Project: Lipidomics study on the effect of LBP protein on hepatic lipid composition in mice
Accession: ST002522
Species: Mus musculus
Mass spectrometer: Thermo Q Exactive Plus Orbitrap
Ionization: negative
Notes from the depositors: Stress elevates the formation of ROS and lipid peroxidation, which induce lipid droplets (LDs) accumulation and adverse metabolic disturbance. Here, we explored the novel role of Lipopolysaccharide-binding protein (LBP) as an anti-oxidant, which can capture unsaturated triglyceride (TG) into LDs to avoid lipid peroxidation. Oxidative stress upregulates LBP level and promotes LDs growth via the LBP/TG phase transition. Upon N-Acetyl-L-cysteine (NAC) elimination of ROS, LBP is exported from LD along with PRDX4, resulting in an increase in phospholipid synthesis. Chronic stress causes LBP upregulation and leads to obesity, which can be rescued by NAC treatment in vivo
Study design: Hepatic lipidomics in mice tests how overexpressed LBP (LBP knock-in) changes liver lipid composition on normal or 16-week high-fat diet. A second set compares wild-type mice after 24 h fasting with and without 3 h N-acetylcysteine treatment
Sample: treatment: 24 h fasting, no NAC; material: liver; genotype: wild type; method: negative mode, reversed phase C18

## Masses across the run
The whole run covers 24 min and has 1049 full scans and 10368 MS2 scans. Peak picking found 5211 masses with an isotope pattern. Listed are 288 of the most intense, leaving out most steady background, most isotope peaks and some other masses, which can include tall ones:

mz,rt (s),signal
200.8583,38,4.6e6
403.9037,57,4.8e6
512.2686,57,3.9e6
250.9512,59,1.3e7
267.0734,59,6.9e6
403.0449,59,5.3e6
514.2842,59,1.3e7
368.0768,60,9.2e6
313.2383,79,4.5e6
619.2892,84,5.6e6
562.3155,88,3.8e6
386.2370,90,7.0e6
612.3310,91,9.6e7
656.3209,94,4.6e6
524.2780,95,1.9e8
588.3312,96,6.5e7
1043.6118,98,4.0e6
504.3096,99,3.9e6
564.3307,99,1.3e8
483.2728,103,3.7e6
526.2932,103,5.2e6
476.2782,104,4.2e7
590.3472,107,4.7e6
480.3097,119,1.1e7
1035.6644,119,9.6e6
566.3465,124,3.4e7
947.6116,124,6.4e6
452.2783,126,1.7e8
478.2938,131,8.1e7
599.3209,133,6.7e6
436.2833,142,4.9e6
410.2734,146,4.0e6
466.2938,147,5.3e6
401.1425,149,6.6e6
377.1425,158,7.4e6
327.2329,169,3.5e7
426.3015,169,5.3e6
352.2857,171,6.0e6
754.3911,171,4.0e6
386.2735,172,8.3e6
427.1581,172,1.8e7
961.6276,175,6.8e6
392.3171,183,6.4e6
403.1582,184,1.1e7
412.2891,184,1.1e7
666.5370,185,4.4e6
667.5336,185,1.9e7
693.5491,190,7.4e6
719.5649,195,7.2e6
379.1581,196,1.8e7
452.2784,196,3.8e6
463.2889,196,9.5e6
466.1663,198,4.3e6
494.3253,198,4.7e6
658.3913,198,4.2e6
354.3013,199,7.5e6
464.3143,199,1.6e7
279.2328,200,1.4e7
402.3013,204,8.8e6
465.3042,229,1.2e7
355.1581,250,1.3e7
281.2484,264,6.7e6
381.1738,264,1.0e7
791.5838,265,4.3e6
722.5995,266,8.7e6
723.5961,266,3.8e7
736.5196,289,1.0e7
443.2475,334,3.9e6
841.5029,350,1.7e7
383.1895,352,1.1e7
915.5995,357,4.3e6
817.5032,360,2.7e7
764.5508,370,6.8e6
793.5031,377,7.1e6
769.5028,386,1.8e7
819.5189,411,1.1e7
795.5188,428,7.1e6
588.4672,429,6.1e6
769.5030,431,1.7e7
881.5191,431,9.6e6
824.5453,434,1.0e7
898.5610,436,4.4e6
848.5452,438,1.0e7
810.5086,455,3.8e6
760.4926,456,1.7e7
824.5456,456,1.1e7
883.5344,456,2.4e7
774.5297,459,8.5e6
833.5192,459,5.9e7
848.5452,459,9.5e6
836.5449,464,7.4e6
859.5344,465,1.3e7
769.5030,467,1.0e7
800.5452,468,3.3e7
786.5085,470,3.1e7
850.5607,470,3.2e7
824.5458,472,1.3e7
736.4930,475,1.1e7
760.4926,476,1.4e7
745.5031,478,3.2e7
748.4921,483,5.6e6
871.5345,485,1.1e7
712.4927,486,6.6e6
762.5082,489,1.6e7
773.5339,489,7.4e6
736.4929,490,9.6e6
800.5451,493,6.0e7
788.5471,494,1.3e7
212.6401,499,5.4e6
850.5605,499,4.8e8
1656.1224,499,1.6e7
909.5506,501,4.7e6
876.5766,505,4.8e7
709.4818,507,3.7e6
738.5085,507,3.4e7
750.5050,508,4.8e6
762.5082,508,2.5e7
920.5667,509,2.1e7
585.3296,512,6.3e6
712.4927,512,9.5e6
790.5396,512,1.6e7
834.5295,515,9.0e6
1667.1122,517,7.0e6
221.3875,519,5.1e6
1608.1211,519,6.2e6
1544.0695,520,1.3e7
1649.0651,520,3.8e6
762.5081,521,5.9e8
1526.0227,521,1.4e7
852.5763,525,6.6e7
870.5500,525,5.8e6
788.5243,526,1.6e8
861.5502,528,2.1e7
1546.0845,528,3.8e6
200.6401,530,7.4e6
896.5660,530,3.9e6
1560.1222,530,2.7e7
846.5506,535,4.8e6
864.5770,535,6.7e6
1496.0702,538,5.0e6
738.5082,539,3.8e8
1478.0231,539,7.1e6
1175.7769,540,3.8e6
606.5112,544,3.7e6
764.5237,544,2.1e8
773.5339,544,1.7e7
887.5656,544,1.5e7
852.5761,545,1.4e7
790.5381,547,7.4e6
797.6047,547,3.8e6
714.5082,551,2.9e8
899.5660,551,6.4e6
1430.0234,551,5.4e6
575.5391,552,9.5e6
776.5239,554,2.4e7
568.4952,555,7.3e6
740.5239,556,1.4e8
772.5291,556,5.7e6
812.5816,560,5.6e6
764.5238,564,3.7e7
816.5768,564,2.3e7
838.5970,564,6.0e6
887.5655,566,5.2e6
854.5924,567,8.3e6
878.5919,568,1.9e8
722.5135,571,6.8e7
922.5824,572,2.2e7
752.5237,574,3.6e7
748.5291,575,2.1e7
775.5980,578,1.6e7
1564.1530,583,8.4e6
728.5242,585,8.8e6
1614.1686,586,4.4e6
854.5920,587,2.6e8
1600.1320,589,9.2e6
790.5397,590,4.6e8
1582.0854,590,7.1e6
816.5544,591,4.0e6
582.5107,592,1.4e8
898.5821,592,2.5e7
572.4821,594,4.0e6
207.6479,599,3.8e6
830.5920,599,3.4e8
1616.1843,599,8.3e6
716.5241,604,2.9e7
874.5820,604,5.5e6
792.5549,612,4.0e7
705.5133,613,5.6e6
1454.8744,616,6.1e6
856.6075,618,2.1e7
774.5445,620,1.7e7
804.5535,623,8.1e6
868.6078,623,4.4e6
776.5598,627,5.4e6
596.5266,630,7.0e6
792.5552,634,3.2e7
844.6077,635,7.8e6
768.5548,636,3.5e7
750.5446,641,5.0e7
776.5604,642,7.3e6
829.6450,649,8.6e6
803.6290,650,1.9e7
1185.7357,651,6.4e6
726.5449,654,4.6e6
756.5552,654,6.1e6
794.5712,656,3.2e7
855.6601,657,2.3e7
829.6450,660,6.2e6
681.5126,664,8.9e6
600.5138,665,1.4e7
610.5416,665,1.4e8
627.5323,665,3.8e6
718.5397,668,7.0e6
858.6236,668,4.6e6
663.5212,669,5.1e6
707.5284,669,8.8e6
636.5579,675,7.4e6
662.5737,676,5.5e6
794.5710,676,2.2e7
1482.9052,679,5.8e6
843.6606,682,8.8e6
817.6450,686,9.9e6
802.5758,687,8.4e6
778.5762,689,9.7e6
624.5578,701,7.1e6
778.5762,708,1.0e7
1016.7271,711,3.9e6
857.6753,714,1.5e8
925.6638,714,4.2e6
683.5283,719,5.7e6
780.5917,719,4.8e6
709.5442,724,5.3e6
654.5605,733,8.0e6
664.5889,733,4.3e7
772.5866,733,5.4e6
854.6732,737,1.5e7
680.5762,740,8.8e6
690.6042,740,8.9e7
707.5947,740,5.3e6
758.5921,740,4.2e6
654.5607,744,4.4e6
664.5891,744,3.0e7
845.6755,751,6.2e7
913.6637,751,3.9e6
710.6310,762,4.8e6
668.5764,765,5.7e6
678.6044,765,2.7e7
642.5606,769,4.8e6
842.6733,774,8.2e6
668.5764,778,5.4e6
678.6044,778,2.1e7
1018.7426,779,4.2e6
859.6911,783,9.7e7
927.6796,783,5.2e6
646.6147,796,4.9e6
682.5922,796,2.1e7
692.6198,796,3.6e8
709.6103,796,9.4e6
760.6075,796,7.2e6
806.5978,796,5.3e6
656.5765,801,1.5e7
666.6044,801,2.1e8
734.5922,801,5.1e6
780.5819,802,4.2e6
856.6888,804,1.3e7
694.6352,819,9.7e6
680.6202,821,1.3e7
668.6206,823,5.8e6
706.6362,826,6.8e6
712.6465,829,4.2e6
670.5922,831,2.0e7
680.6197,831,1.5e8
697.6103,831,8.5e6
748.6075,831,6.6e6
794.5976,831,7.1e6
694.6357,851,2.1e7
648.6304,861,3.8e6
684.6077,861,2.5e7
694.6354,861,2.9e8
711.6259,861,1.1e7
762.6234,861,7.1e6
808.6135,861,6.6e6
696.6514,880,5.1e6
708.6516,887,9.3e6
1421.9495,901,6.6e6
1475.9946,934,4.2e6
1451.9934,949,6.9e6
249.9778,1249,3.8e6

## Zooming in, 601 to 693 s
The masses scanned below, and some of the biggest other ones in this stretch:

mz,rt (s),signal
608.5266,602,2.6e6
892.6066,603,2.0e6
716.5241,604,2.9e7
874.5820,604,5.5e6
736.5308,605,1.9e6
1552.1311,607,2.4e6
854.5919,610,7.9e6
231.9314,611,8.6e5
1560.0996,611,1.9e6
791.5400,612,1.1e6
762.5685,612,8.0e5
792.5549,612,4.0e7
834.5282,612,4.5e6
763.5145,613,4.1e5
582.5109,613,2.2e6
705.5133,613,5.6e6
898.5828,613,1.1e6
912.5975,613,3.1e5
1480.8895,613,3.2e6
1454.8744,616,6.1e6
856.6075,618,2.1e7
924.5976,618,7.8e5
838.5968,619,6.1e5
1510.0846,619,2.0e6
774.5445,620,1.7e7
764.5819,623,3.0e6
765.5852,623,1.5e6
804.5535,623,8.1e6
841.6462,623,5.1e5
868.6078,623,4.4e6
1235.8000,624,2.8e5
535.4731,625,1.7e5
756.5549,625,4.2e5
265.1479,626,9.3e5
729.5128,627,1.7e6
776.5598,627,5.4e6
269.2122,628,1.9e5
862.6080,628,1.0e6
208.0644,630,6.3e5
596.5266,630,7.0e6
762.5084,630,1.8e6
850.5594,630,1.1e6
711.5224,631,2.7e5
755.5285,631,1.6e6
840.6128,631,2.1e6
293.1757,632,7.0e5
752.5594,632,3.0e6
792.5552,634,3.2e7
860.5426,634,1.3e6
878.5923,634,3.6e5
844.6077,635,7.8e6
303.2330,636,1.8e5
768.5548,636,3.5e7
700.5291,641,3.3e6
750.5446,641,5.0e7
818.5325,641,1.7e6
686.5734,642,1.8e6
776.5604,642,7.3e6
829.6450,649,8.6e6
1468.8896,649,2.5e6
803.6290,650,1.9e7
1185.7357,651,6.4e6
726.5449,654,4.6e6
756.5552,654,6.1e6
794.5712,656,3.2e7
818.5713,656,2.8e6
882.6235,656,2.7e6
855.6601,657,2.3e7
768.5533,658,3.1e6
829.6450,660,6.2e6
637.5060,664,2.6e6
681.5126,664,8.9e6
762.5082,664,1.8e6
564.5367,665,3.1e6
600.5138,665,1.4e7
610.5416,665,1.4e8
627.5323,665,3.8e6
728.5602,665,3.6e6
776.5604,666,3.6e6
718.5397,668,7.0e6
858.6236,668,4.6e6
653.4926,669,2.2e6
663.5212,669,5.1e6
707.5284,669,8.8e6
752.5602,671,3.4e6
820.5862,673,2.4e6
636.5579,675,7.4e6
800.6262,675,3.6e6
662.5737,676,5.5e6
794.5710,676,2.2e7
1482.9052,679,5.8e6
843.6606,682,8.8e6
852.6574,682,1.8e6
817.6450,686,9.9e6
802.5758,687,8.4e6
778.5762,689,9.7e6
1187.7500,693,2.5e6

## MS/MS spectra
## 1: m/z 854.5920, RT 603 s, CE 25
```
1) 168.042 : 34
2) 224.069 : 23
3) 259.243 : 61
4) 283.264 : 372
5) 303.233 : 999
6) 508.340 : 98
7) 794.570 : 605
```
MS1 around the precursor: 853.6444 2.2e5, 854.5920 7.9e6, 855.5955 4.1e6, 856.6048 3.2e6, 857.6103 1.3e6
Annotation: Lipid: PC 18:0_20:4 (C46H84NO8P, [M+HCOO]-).
Peak assignments: 259.243 C19H31-; 283.264 C18H35O2-; 303.233 C20H31O2-; 508.340 C25H51NO7P-; 794.570 C45H81NO8P- loss of C2H4O2

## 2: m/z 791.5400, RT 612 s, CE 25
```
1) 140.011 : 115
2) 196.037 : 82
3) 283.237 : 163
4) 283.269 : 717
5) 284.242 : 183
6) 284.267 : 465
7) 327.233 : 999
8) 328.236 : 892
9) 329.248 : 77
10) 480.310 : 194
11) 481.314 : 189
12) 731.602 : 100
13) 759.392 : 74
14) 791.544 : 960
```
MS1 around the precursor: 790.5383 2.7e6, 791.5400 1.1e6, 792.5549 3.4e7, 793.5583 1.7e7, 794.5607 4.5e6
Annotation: Tentative composition C45H77NO8P-. The selected precursor is its M+1 isotope peak.

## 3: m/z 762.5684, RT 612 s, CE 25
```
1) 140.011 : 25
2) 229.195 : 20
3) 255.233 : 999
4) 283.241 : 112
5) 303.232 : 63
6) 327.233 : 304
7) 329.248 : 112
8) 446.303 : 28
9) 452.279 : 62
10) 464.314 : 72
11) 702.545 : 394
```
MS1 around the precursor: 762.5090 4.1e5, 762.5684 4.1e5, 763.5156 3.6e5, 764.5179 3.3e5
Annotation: Likely formula C40H80NO7P ([M+HCOO]-, ion C41H81NO9P-). Likely class: Glycerophospholipids. The spectrum may be mixed.
Peak assignments: 255.233 C16H31O2-; 303.232 C20H31O2-; 327.233 C22H31O2-; 329.248 C22H33O2-; 452.279 C21H43NO7P-; 464.314 C23H47NO6P-; 702.545 C39H77NO7P- loss of C2H4O2

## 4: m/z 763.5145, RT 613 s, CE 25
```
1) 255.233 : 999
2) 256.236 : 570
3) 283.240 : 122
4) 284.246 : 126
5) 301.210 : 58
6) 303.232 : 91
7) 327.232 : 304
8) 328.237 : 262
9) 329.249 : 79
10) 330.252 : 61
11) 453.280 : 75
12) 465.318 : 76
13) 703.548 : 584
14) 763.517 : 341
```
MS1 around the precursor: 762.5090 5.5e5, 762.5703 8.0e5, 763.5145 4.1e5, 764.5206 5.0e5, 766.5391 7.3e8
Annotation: Ion formula C43H73NO8P-; adduct and structure open. The selected precursor is its M+1 isotope peak. The spectrum may be mixed.

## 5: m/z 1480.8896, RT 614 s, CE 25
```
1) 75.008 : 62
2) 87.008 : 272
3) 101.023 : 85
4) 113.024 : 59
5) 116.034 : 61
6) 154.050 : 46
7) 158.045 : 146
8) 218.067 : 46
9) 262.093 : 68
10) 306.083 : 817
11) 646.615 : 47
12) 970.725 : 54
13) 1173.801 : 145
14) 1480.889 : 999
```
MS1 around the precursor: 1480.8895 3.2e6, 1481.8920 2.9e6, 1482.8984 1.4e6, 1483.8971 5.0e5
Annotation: Tentatively CCCCCCCCC=CCCCCCCCCCCCCCC(=O)NC(COC1OC(CO)C(OC2OC(CO)C(OC3OC(CO)C(O)C(O)C3NC(C)=O)C(OC3(C(=O)O)CC(O)C(NC(=O)CO)C(C(O)C(O)CO)O3)C2O)C(O)C1O)C(O)C=CCCCCCCCCCCCCC or a related isomer (C73H131N3O27, [M-H]-).
Peak assignments: 101.023 C4H5O3-; 113.024 C5H5O3-; 116.034 C4H6NO3-; 154.050 C7H8NO3-; 158.045 C6H8NO4-; 218.067 C8H12NO6-; 262.093 C10H16NO7-; 306.083 C11H16NO9-; 1480.889 C73H130N3O27- (precursor)

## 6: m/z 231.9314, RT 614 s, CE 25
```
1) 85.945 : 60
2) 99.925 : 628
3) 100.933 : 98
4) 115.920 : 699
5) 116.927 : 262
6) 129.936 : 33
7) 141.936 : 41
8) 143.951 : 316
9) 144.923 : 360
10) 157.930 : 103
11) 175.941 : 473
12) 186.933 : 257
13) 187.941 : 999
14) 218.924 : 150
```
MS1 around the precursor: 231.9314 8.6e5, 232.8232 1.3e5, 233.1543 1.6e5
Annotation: Reads as inorganic or metal-containing ion.

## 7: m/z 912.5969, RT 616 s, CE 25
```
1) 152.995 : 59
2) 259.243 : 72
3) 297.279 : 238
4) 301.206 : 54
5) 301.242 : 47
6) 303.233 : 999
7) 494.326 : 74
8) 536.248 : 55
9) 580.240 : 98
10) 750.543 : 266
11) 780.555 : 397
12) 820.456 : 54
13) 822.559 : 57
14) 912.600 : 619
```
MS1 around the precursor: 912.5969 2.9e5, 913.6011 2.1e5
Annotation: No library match. No confident formula. Mass differences fit C5H8O4 to 780.555, C6H10O5 to 750.543.

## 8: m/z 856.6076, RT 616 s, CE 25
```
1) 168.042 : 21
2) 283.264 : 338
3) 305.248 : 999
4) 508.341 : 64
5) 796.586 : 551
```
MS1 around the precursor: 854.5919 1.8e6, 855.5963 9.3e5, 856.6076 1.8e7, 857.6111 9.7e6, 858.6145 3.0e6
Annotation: Fragments are those of a phosphatidylcholine. Mass fits PC 18:0_20:3, C46H86NO8P, as [M+HCOO]-.
Peak assignments: 283.264 C18H35O2-; 305.248 C20H33O2-; 508.341 C25H51NO7P-; 796.586 C45H83NO8P- loss of C2H4O2

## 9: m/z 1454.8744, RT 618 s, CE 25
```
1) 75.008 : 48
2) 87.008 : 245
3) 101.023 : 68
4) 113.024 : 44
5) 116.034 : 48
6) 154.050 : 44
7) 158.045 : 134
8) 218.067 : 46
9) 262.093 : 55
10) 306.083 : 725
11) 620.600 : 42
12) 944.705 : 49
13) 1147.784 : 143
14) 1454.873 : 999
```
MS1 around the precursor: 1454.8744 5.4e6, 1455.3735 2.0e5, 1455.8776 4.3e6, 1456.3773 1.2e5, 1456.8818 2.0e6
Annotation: Tentatively CCCCCCCCCCCCCC=CC(O)C(COC1OC(CO)C(OC2OC(CO)C(OC3OC(CO)C(O)C(O)C3NC(C)=O)C(OC3(C(=O)O)CC(O)C(NC(=O)CO)C(C(O)C(O)CO)O3)C2O)C(O)C1O)NC(=O)CCCCCCCCCCCCCCCCCCCCC or a related isomer (C71H129N3O27, [M-H]-). Likely class: Sphingolipids.
Peak assignments: 113.024 C5H5O3-; 116.034 C4H6NO3-; 154.050 C7H8NO3-; 158.045 C6H8NO4-; 218.067 C8H12NO6-; 262.093 C10H16NO7-; 306.083 C11H16NO9-; 944.705 C52H98NO13-; 1454.873 C71H128N3O27- (precursor)
Candidates for C71H129N3O27 [M-H]-, with the chance of each: CCCCCCCCCCCCCC=CC(O)C(COC1OC(CO)C(OC2OC(CO)C(OC3OC(CO)C(O)C(O)C3NC(C)=O)C(OC3(C(=O)O)CC(O)C(NC(=O)CO)C(C(O)C(O)CO)O3)C2O)C(O)C1O)NC(=O)CCCCCCCCCCCCCCCCCCCCC (16%); none of these (84%)

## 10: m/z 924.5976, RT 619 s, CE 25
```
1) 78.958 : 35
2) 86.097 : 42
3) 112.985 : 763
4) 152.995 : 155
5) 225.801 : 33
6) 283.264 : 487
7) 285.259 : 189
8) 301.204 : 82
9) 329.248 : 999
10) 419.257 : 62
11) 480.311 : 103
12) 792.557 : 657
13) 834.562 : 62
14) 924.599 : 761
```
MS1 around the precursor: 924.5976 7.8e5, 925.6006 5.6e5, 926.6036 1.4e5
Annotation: Elutes with scan 8, and together they fit one molecule, C46H86NO8P, as [M+HCOO]- there and [M+HCOO+HCOONa]- here. Going by this scan only: Tentative composition C50H87NO12P-.
Peak assignments: 86.097 C5H12N-; 152.995 C3H6O5P-; 283.264 C18H35O2-; 285.259 C21H33-; 329.248 C22H33O2-; 419.257 C21H40O6P-; 480.311 C30H42NO4-; 924.599 C50H87NO12P- (precursor)

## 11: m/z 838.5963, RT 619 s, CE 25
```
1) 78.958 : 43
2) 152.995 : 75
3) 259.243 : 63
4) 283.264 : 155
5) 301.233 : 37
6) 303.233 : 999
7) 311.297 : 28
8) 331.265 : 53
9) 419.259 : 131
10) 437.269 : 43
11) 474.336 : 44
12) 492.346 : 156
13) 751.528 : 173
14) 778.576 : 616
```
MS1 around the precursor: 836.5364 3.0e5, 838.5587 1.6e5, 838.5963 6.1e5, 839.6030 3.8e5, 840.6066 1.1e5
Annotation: Likely formula C46H84NO7P ([M+HCOO]-, ion C47H85NO9P-). Likely class: Glycerophospholipids.
Peak assignments: 78.958 O3P-; 152.995 C3H6O5P-; 259.243 C19H31-; 283.264 C18H35O2-; 303.233 C20H31O2-; 331.265 C22H35O2-; 419.259 C28H35O3-; 437.269 C28H37O4-; 474.336 C25H49NO5P-; 492.346 C25H51NO6P-; 751.528 C43H76O8P- loss of C4H9NO; 778.576 C45H81NO7P- loss of C2H4O2

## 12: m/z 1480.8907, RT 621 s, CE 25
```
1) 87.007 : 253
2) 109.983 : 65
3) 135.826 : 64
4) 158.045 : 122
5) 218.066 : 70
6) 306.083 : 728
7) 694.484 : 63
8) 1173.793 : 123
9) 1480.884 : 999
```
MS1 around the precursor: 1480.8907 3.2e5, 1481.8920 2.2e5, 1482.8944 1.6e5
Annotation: Tentatively CCCCCCCCC=CCCCCCCCCCCCCCC(=O)NC(COC1OC(CO)C(OC2OC(CO)C(OC3OC(CO)C(O)C(O)C3NC(C)=O)C(OC3(C(=O)O)CC(O)C(NC(=O)CO)C(C(O)C(O)CO)O3)C2O)C(O)C1O)C(O)C=CCCCCCCCCCCCCC or a related isomer (C73H131N3O27, [M-H]-).
Peak assignments: 218.066 C8H12NO6-; 306.083 C11H16NO9-; 1480.884 C73H130N3O27- (precursor)

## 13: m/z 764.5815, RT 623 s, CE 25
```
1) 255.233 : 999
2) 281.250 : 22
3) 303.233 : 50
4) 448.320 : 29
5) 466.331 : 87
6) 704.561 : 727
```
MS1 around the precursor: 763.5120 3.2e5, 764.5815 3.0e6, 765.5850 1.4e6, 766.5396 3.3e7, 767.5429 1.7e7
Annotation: Likely formula C40H82NO7P ([M+HCOO]-, ion C41H83NO9P-). Likely class: Glycerophospholipids.
Peak assignments: 255.233 C16H31O2-; 303.233 C20H31O2-; 466.331 C23H49NO6P-; 704.561 C39H79NO7P- loss of C2H4O2

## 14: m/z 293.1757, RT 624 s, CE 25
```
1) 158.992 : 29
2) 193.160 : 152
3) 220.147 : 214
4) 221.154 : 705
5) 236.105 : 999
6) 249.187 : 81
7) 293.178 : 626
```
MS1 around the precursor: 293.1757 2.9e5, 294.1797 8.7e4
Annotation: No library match. Tentative formulas, best first: C17H25O4-, score 0.84. Under C17H25O4-: fragment formulas: 221.154 C14H21O2-, 193.160 C13H21O-.

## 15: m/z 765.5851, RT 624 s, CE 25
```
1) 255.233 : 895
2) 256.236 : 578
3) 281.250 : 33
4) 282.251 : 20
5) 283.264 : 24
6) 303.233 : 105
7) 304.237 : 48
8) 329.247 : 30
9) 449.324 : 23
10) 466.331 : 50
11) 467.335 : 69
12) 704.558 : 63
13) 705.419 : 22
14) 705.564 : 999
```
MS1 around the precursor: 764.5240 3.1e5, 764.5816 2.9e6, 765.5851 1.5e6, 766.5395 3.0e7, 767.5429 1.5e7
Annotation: Ion formula C41H83NO9P-; adduct and structure open. The selected precursor is its M+1 isotope peak.

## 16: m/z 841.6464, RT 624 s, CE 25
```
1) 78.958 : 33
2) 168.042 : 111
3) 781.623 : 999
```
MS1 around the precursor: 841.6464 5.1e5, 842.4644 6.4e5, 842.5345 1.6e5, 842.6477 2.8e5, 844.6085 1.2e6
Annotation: Tentative composition C47H90N2O8P-.
Peak assignments: 168.042 C4H11NO4P-; 781.623 C45H86N2O6P- loss of C2H4O2

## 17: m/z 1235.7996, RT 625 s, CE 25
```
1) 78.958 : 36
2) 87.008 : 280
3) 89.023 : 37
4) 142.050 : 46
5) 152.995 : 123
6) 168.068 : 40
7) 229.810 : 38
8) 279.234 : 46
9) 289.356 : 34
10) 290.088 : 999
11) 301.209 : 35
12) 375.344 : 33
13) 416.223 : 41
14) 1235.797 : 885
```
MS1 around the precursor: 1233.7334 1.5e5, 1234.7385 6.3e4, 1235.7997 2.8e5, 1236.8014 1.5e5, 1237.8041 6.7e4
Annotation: Likely formula C63H116N2O21 ([M-H]-, ion C63H115N2O21-). This scan alone may not settle the call.
Peak assignments: 142.050 C6H8NO3-; 290.088 C11H16NO8-; 416.223 C27H30NO3-; 1235.797 C63H115N2O21- (precursor)
Candidates for C63H116N2O21 [M-H]-, with the chance of each: GM3 d18:1/22:0, CCCCCCCCCCCCCC=CC(O)C(COC1OC(CO)C(OC2OC(CO)C(O)C(OC3(C(=O)O)CC(O)C(NC(C)=O)C(C(O)C(O)CO)O3)C2O)C(O)C1O)NC(=O)CCCCCCCCCCCCCCCCCCCCC (16%); GM3 d20:0/20:1, CCCCCCCCC=CCCCCCCCCCC(=O)NC(COC1OC(CO)C(OC2OC(CO)C(O)C(OC3(C(=O)O)CC(O)C(NC(C)=O)C(C(O)C(O)CO)O3)C2O)C(O)C1O)C(O)CCCCCCCCCCCCCCCCC (12%); CCCCCCCCCCCCCCCCCC=CC(O)C(COC1OC(CO)C(OC2OC(CO)C(O)C(OC3(C(=O)O)CC(O)C(NC(C)=O)C(C(O)C(O)CO)O3)C2O)C(O)C1O)NC(=O)CCCCCCCCCCCCCCCCC (3%); CCCCCCCCCCCCCCCCCCCC=CC(O)C(COC1OC(CO)C(OC2OC(CO)C(O)C(OC3(C(=O)O)CC(O)C(NC(C)=O)C(C(O)C(O)CO)O3)C2O)C(O)C1O)NC(=O)CCCCCCCCCCCCCCC (3%); CCCCCCCCCCCC=CC(O)C(COC1OC(CO)C(OC2OC(CO)C(O)C(OC3(C(=O)O)CC(O)C(NC(C)=O)C(C(O)C(O)CO)O3)C2O)C(O)C1O)NC(=O)CCCCCCCCCCCCCCCCCCCCCCC (3%); none of these (63%)

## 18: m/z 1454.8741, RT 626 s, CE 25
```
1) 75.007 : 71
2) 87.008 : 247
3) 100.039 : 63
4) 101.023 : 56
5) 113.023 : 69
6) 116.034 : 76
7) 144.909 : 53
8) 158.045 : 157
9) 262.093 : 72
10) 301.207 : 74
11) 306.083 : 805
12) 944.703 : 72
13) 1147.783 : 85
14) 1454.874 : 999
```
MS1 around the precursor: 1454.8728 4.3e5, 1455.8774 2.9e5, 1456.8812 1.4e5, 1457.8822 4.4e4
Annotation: Tentatively CCCCCCCCCCCCCC=CC(O)C(COC1OC(CO)C(OC2OC(CO)C(OC3OC(CO)C(O)C(O)C3NC(C)=O)C(OC3(C(=O)O)CC(O)C(NC(=O)CO)C(C(O)C(O)CO)O3)C2O)C(O)C1O)NC(=O)CCCCCCCCCCCCCCCCCCCCC or a related isomer (C71H129N3O27, [M-H]-). Likely class: Sphingolipids.
Peak assignments: 100.039 C4H6NO2-; 113.023 C5H5O3-; 116.034 C4H6NO3-; 158.045 C6H8NO4-; 262.093 C10H16NO7-; 306.083 C11H16NO9-; 944.703 C52H98NO13-; 1147.783 C60H111N2O18-; 1454.874 C71H128N3O27- (precursor)
Candidates for C71H129N3O27 [M-H]-, with the chance of each: CCCCCCCCCCCCCC=CC(O)C(COC1OC(CO)C(OC2OC(CO)C(OC3OC(CO)C(O)C(O)C3NC(C)=O)C(OC3(C(=O)O)CC(O)C(NC(=O)CO)C(C(O)C(O)CO)O3)C2O)C(O)C1O)NC(=O)CCCCCCCCCCCCCCCCCCCCC (16%); none of these (84%)

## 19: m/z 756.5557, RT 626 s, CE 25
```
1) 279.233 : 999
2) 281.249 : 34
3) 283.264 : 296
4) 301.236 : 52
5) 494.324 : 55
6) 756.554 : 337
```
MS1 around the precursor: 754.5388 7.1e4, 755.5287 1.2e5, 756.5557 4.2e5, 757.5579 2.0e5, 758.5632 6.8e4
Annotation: Likely formula C42H80NO8P ([M-H]-, ion C42H79NO8P-). Likely class: Glycerophospholipids. This scan alone may not settle the call.
Peak assignments: 279.233 C18H31O2-; 283.264 C18H35O2-; 494.324 C24H49NO7P-; 756.554 C42H79NO8P- (precursor)

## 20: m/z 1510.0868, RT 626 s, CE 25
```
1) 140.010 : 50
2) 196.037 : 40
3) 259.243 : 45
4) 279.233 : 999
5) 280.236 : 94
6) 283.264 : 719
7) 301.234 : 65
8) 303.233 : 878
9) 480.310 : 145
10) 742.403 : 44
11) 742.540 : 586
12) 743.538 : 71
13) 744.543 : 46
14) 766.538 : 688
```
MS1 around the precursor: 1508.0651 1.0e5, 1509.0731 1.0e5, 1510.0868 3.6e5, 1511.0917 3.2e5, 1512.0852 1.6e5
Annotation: Tentative composition C84H155N2O16P2-. Another ion of the same compound would help confirm this.
Peak assignments: 259.243 C19H31-; 279.233 C18H31O2-; 283.264 C18H35O2-; 303.233 C20H31O2-

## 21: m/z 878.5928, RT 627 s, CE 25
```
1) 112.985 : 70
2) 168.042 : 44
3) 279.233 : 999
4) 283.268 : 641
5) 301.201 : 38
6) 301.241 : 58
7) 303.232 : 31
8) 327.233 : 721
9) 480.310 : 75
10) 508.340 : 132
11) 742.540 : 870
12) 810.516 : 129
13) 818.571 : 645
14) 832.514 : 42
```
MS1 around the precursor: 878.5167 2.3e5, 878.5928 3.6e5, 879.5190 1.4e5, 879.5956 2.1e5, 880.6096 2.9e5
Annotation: Likely the lipid PC 40:6 (C48H84NO8P, [M+HCOO]-).
Peak assignments: 279.233 C18H31O2-; 327.233 C22H31O2-; 508.340 C25H51NO7P-; 818.571 C47H81NO8P- loss of C2H4O2

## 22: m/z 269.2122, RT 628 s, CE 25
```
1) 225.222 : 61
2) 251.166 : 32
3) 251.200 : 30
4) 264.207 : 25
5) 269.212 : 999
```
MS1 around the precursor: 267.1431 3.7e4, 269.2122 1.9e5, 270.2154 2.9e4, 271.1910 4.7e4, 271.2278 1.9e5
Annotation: Ion formula C16H29O3-; adduct and structure open.

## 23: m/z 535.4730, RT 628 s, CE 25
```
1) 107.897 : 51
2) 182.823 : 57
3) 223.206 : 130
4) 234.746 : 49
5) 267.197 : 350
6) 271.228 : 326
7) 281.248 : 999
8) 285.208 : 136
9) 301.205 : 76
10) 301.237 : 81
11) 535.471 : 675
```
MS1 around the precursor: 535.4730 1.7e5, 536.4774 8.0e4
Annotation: Likely formula C34H64O4 ([M-H]-, ion C34H63O4-). Likely class: Fatty Acyls.
Peak assignments: 223.206 C15H27O-; 267.197 C16H27O3-; 271.228 C16H31O3-; 281.248 C18H33O2-; 535.471 C34H63O4- (precursor)
Candidates for C34H64O4 [M-H]-, with the chance of each: 2-[(Z)-octadec-9-enoyl]oxyhexadecanoic acid, CCCCCCCCC=CCCCCCCCC(=O)OC(CCCCCCCCCCCCCC)C(=O)O (19%); 3-[(Z)-octadec-9-enoyl]oxyhexadecanoic acid, CCCCCCCCC=CCCCCCCCC(=O)OC(CCCCCCCCCCCCC)CC(=O)O (7%); 16-[(Z)-octadec-9-enoyl]oxyhexadecanoic acid, CCCCCCCCC=CCCCCCCCC(=O)OCCCCCCCCCCCCCCCC(=O)O (4%); 14-[(Z)-octadec-9-enoyl]oxyhexadecanoic acid, CCCCCCCCC=CCCCCCCCC(=O)OC(CC)CCCCCCCCCCCCC(=O)O (3%); none of these (67%)

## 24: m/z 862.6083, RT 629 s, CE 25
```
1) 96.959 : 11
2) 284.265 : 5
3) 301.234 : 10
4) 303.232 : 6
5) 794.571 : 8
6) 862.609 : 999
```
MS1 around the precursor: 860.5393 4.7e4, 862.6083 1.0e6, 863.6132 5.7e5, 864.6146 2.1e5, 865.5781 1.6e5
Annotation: Tentative composition C46H88NO11S-.

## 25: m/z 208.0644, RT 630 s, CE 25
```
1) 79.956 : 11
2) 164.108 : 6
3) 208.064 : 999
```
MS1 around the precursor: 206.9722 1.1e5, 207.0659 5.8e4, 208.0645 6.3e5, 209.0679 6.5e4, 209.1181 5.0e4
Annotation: Likely 3[N-Morpholino]propane sulfonic acid, O=S(=O)(O)CCCN1CCOCC1 (C7H15NO4S, [M-H]-). This scan alone may not settle the call.
Candidates for C7H15NO4S [M-H]-, with the chance of each: 3[N-Morpholino]propane sulfonic acid, O=S(=O)(O)CCCN1CCOCC1 (87%); none of these (13%)

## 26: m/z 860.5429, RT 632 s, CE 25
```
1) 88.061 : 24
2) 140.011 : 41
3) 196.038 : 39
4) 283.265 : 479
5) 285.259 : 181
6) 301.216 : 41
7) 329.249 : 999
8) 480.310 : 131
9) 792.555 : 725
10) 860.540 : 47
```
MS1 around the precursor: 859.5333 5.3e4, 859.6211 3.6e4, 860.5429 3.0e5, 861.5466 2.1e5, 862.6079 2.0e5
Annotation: Likely the lipid PE 40:5 (C45H80NO8P, [M-H+HCOONa]-). Another ion of the same compound would help confirm this.
Peak assignments: 283.265 C18H35O2-; 285.259 C21H33-; 301.216 C18H30NaO2-; 329.249 C22H33O2-; 792.555 C45H79NO8P- loss of CHNaO2; 860.540 C46H80NNaO10P- (precursor)

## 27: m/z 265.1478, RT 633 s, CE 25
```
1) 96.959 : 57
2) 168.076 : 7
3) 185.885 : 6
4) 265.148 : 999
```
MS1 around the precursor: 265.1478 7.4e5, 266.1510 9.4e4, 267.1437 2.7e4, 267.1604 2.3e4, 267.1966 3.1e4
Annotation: Tentative composition C12H25O4S-.

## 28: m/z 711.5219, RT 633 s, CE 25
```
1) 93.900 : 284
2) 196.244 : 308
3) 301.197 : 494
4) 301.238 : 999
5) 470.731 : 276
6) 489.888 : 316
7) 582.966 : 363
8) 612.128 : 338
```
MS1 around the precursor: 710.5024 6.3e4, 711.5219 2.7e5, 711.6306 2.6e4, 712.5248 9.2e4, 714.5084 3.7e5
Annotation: Tentative composition C44H71O7-. This scan alone may not settle the call. Much of the strong signal is not assigned to this ion.

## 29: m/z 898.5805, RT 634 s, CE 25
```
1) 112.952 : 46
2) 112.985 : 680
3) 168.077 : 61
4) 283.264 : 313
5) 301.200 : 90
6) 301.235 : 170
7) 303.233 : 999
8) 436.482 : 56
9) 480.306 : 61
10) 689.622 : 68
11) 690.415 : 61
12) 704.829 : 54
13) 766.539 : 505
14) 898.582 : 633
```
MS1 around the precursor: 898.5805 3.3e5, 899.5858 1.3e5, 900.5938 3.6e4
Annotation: Ion formula C48H85NO12P-; adduct and structure open. Likely class: Glycerophospholipids. This scan alone may not settle the call.
Peak assignments: 283.264 C18H35O2-; 303.233 C20H31O2-; 766.539 C43H77NO8P-; 898.582 C48H85NO12P- (precursor)

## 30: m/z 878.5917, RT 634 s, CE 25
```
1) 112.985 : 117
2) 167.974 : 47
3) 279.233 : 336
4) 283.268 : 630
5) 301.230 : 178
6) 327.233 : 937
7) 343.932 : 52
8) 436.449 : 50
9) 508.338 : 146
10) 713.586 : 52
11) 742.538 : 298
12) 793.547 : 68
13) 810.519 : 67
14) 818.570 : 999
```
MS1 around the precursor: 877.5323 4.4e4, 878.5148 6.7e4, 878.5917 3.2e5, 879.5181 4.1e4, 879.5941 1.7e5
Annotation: Likely the lipid PC 40:6 (C48H84NO8P, [M+HCOO]-).
Peak assignments: 279.233 C18H31O2-; 327.233 C22H31O2-; 742.538 C41H77NO8P-; 818.570 C47H81NO8P- loss of C2H4O2

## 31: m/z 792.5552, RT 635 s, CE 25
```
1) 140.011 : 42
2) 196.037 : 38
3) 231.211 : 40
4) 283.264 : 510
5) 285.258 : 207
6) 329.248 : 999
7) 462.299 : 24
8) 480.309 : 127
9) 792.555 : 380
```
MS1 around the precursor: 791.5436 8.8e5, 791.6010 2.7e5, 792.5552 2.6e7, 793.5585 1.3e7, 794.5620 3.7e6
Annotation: Appears at about the same time as scan 26, and the two masses fit one molecule, C45H80NO8P, as [M-H+HCOONa]- there and [M-H]- here. Level 3: PE 18:0_22:5 | C45H80NO8P | [M-H]-. Chain lengths come from the fragments; sn-positions and double-bond positions are open.
Peak assignments: 231.211 C17H27-; 283.264 C18H35O2-; 285.258 C21H33-; 329.248 C22H33O2-; 480.309 C23H47NO7P-; 792.555 C45H79NO8P- (precursor)

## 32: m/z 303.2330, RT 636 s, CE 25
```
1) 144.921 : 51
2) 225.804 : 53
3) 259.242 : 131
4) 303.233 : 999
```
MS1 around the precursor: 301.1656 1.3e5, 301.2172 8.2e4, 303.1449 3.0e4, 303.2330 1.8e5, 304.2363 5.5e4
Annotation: Ion formula C20H31O2-; adduct and structure open. Possibly formed in the source.

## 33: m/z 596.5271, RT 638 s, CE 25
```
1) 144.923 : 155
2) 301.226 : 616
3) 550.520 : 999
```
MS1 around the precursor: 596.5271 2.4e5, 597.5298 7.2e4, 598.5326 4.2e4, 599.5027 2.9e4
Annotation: Tentative composition C36H70NO5-. Likely class: Sphingolipids.
Peak assignments: 550.520 C35H68NO3- loss of CH2O2

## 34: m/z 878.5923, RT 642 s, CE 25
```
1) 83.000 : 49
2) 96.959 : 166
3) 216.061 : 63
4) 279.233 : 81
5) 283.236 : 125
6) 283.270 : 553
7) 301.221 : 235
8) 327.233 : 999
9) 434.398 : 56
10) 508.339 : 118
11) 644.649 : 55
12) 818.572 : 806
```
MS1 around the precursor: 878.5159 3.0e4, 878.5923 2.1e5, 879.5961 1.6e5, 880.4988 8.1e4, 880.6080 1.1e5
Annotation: Likely formula C48H84NO8P ([M+HCOO]-, ion C49H85NO10P-).

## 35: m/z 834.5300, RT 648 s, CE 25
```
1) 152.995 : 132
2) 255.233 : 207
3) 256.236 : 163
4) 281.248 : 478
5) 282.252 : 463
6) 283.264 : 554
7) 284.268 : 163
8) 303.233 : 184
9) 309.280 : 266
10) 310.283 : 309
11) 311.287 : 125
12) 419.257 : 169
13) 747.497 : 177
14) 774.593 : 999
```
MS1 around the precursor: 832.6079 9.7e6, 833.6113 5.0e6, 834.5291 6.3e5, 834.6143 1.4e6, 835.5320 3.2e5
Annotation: Ion formula C46H77NO10P-; adduct and structure open. Likely class: Glycerophospholipids. The spectrum may be mixed.
Peak assignments: 152.995 C3H6O5P-; 255.233 C16H31O2-; 281.248 C18H33O2-; 283.264 C18H35O2-; 303.233 C20H31O2-; 309.280 C20H37O2-; 419.257 C21H40O6P-; 747.497 C43H72O8P- loss of C3H5NO2

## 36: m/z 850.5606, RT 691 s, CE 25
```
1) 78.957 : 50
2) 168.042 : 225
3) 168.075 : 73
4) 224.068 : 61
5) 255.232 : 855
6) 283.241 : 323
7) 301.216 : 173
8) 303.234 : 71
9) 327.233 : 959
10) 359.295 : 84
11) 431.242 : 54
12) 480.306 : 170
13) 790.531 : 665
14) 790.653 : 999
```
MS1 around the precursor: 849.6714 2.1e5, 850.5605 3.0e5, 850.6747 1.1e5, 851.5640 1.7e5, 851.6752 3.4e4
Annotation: Ion formula C47H81NO10P-; adduct and structure open.
Peak assignments: 168.042 C4H11NO4P-; 224.068 C7H15NO5P-; 255.232 C16H31O2-; 301.216 C20H29O2-; 327.233 C22H31O2-; 359.295 C24H39O2-

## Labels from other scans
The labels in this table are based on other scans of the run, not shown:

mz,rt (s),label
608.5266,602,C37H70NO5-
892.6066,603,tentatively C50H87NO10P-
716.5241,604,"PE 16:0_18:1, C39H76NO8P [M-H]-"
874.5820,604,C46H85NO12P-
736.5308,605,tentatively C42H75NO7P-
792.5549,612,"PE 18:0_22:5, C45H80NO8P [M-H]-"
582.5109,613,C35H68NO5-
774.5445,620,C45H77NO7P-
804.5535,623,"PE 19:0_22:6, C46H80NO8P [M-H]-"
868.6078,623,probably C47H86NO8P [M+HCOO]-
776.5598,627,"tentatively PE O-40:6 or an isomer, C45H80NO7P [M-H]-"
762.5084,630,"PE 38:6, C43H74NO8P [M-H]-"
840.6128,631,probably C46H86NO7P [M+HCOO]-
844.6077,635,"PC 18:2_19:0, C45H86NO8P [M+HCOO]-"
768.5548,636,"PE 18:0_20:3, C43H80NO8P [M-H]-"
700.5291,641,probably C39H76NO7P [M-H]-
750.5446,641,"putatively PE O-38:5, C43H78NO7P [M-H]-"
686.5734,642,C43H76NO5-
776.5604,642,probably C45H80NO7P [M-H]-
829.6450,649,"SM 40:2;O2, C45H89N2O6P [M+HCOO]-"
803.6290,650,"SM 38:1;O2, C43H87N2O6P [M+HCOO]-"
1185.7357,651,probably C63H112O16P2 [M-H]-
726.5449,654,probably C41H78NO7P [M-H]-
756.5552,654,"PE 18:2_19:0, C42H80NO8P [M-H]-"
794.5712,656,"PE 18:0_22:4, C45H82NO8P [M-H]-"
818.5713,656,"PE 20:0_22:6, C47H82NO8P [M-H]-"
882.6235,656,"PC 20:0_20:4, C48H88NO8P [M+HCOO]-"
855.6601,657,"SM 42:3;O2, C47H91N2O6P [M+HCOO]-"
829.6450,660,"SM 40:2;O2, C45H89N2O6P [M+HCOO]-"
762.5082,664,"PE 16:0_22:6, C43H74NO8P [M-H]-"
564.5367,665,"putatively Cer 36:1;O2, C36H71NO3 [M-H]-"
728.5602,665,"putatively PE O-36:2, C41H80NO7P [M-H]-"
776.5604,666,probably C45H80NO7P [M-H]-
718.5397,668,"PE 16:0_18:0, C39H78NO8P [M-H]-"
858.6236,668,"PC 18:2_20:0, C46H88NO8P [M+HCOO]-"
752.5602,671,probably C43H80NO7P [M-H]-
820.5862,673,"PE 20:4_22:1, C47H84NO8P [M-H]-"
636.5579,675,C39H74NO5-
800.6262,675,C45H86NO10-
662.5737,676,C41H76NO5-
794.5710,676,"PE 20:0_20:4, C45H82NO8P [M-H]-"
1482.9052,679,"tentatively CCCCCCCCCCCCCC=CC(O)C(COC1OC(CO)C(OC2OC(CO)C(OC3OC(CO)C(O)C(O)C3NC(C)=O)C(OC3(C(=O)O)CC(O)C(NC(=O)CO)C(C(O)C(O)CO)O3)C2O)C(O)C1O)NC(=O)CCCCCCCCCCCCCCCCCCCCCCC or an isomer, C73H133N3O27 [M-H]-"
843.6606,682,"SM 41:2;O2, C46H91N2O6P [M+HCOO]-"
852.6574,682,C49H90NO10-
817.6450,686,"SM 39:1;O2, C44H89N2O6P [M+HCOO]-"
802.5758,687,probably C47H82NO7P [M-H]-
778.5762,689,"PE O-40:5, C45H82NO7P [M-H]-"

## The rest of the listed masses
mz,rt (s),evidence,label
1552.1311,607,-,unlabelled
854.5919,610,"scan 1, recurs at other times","PC 18:0_20:4, C46H84NO8P [M+HCOO]- (perhaps background, or a peak's tail)"
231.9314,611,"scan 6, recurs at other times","probably an inorganic or metal-containing ion (perhaps background, or a peak's tail)"
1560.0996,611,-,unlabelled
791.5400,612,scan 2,perhaps an isotope peak of C45H77NO8P-
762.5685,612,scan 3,probably C40H80NO7P [M+HCOO]- (the spectrum may be mixed)
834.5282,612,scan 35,C46H77NO10P- (the spectrum may be mixed)
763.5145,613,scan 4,perhaps an isotope peak of C43H73NO8P-
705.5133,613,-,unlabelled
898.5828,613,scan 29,probably C48H85NO12P-
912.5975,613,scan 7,unlabelled
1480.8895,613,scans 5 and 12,"tentatively CCCCCCCCC=CCCCCCCCCCCCCCC(=O)NC(COC1OC(CO)C(OC2OC(CO)C(OC3OC(CO)C(O)C(O)C3NC(C)=O)C(OC3(C(=O)O)CC(O)C(NC(=O)CO)C(C(O)C(O)CO)O3)C2O)C(O)C1O)C(O)C=CCCCCCCCCCCCCC or an isomer, C73H131N3O27 [M-H]-"
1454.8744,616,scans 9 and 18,"tentatively CCCCCCCCCCCCCC=CC(O)C(COC1OC(CO)C(OC2OC(CO)C(OC3OC(CO)C(O)C(O)C3NC(C)=O)C(OC3(C(=O)O)CC(O)C(NC(=O)CO)C(C(O)C(O)CO)O3)C2O)C(O)C1O)NC(=O)CCCCCCCCCCCCCCCCCCCCC or an isomer, C71H129N3O27 [M-H]-"
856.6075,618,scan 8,"PC 18:0_20:3, C46H86NO8P [M+HCOO]-"
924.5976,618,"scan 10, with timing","tentatively C50H87NO12P-, though it may just be [M+HCOO+HCOONa]- of the molecule that gives 856.6075 (PC 18:0_20:3)"
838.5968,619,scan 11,probably C46H84NO7P [M+HCOO]-
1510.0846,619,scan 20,tentatively C84H155N2O16P2-
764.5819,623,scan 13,probably C40H82NO7P [M+HCOO]-
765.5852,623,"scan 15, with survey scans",probably an isotope peak of 764.5819
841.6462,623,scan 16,tentatively C47H90N2O8P-
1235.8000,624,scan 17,probably C63H116N2O21 [M-H]-
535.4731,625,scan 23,probably C34H64O4 [M-H]-
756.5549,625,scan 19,probably C42H80NO8P [M-H]-
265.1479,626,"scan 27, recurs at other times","tentatively C12H25O4S- (perhaps background, or a peak's tail)"
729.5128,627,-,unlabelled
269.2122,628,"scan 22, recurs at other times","probably C16H29O3- (perhaps background, or a peak's tail)"
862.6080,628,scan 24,tentatively C46H88NO11S-
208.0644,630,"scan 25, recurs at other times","likely 3[N-Morpholino]propane sulfonic acid, C7H15NO4S [M-H]-, usually a lab contaminant (perhaps background, or a peak's tail)"
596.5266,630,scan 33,tentatively C36H70NO5-
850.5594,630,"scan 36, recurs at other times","C47H81NO10P- (perhaps background, or a peak's tail)"
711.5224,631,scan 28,tentatively C44H71O7- (the spectrum may be mixed)
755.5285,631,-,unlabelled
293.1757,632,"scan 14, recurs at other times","unlabelled (perhaps background, or a peak's tail)"
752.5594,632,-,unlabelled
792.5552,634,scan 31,"PE 18:0_22:5, C45H80NO8P [M-H]-"
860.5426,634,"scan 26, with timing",probably [M-H+HCOONa]- of the molecule that gives 792.5552 (PE 18:0_22:5)
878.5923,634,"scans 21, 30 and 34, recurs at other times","likely PC 40:6, C48H84NO8P [M+HCOO]- (perhaps background, or a peak's tail)"
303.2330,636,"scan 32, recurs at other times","probably C20H31O2- (perhaps background, or a peak's tail)"
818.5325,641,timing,probably [M-H+HCOONa]- of the molecule that gives 750.5446 (putatively PE O-38:5)
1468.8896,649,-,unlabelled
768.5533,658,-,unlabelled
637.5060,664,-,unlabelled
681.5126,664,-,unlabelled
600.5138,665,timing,probably [M+Cl]- of the molecule that gives 564.5367 (putatively Cer 36:1;O2)
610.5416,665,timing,probably [M+HCOO]- of the molecule that gives 564.5367 (putatively Cer 36:1;O2)
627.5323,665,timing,probably [M+NO3]- of the molecule that gives 564.5367 (putatively Cer 36:1;O2)
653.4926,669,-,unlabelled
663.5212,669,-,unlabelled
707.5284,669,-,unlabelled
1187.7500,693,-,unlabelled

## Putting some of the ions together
- At 634 s, 2 masses probably come from one molecule, PE 18:0_22:5 (C45H80NO8P): 792.5552 [M-H]- and 860.5426 [M-H+HCOONa]-.
- At 641 s, 2 masses probably come from one molecule, putatively PE O-38:5 (C43H78NO7P): 750.5446 [M-H]- and 818.5325 [M-H+HCOONa]-.
- At 665 s, 4 masses probably come from one molecule, putatively Cer 36:1;O2 (C36H71NO3): 564.5367 [M-H]-, 610.5416 [M+HCOO]-, 600.5138 [M+Cl]- and 627.5323 [M+NO3]-.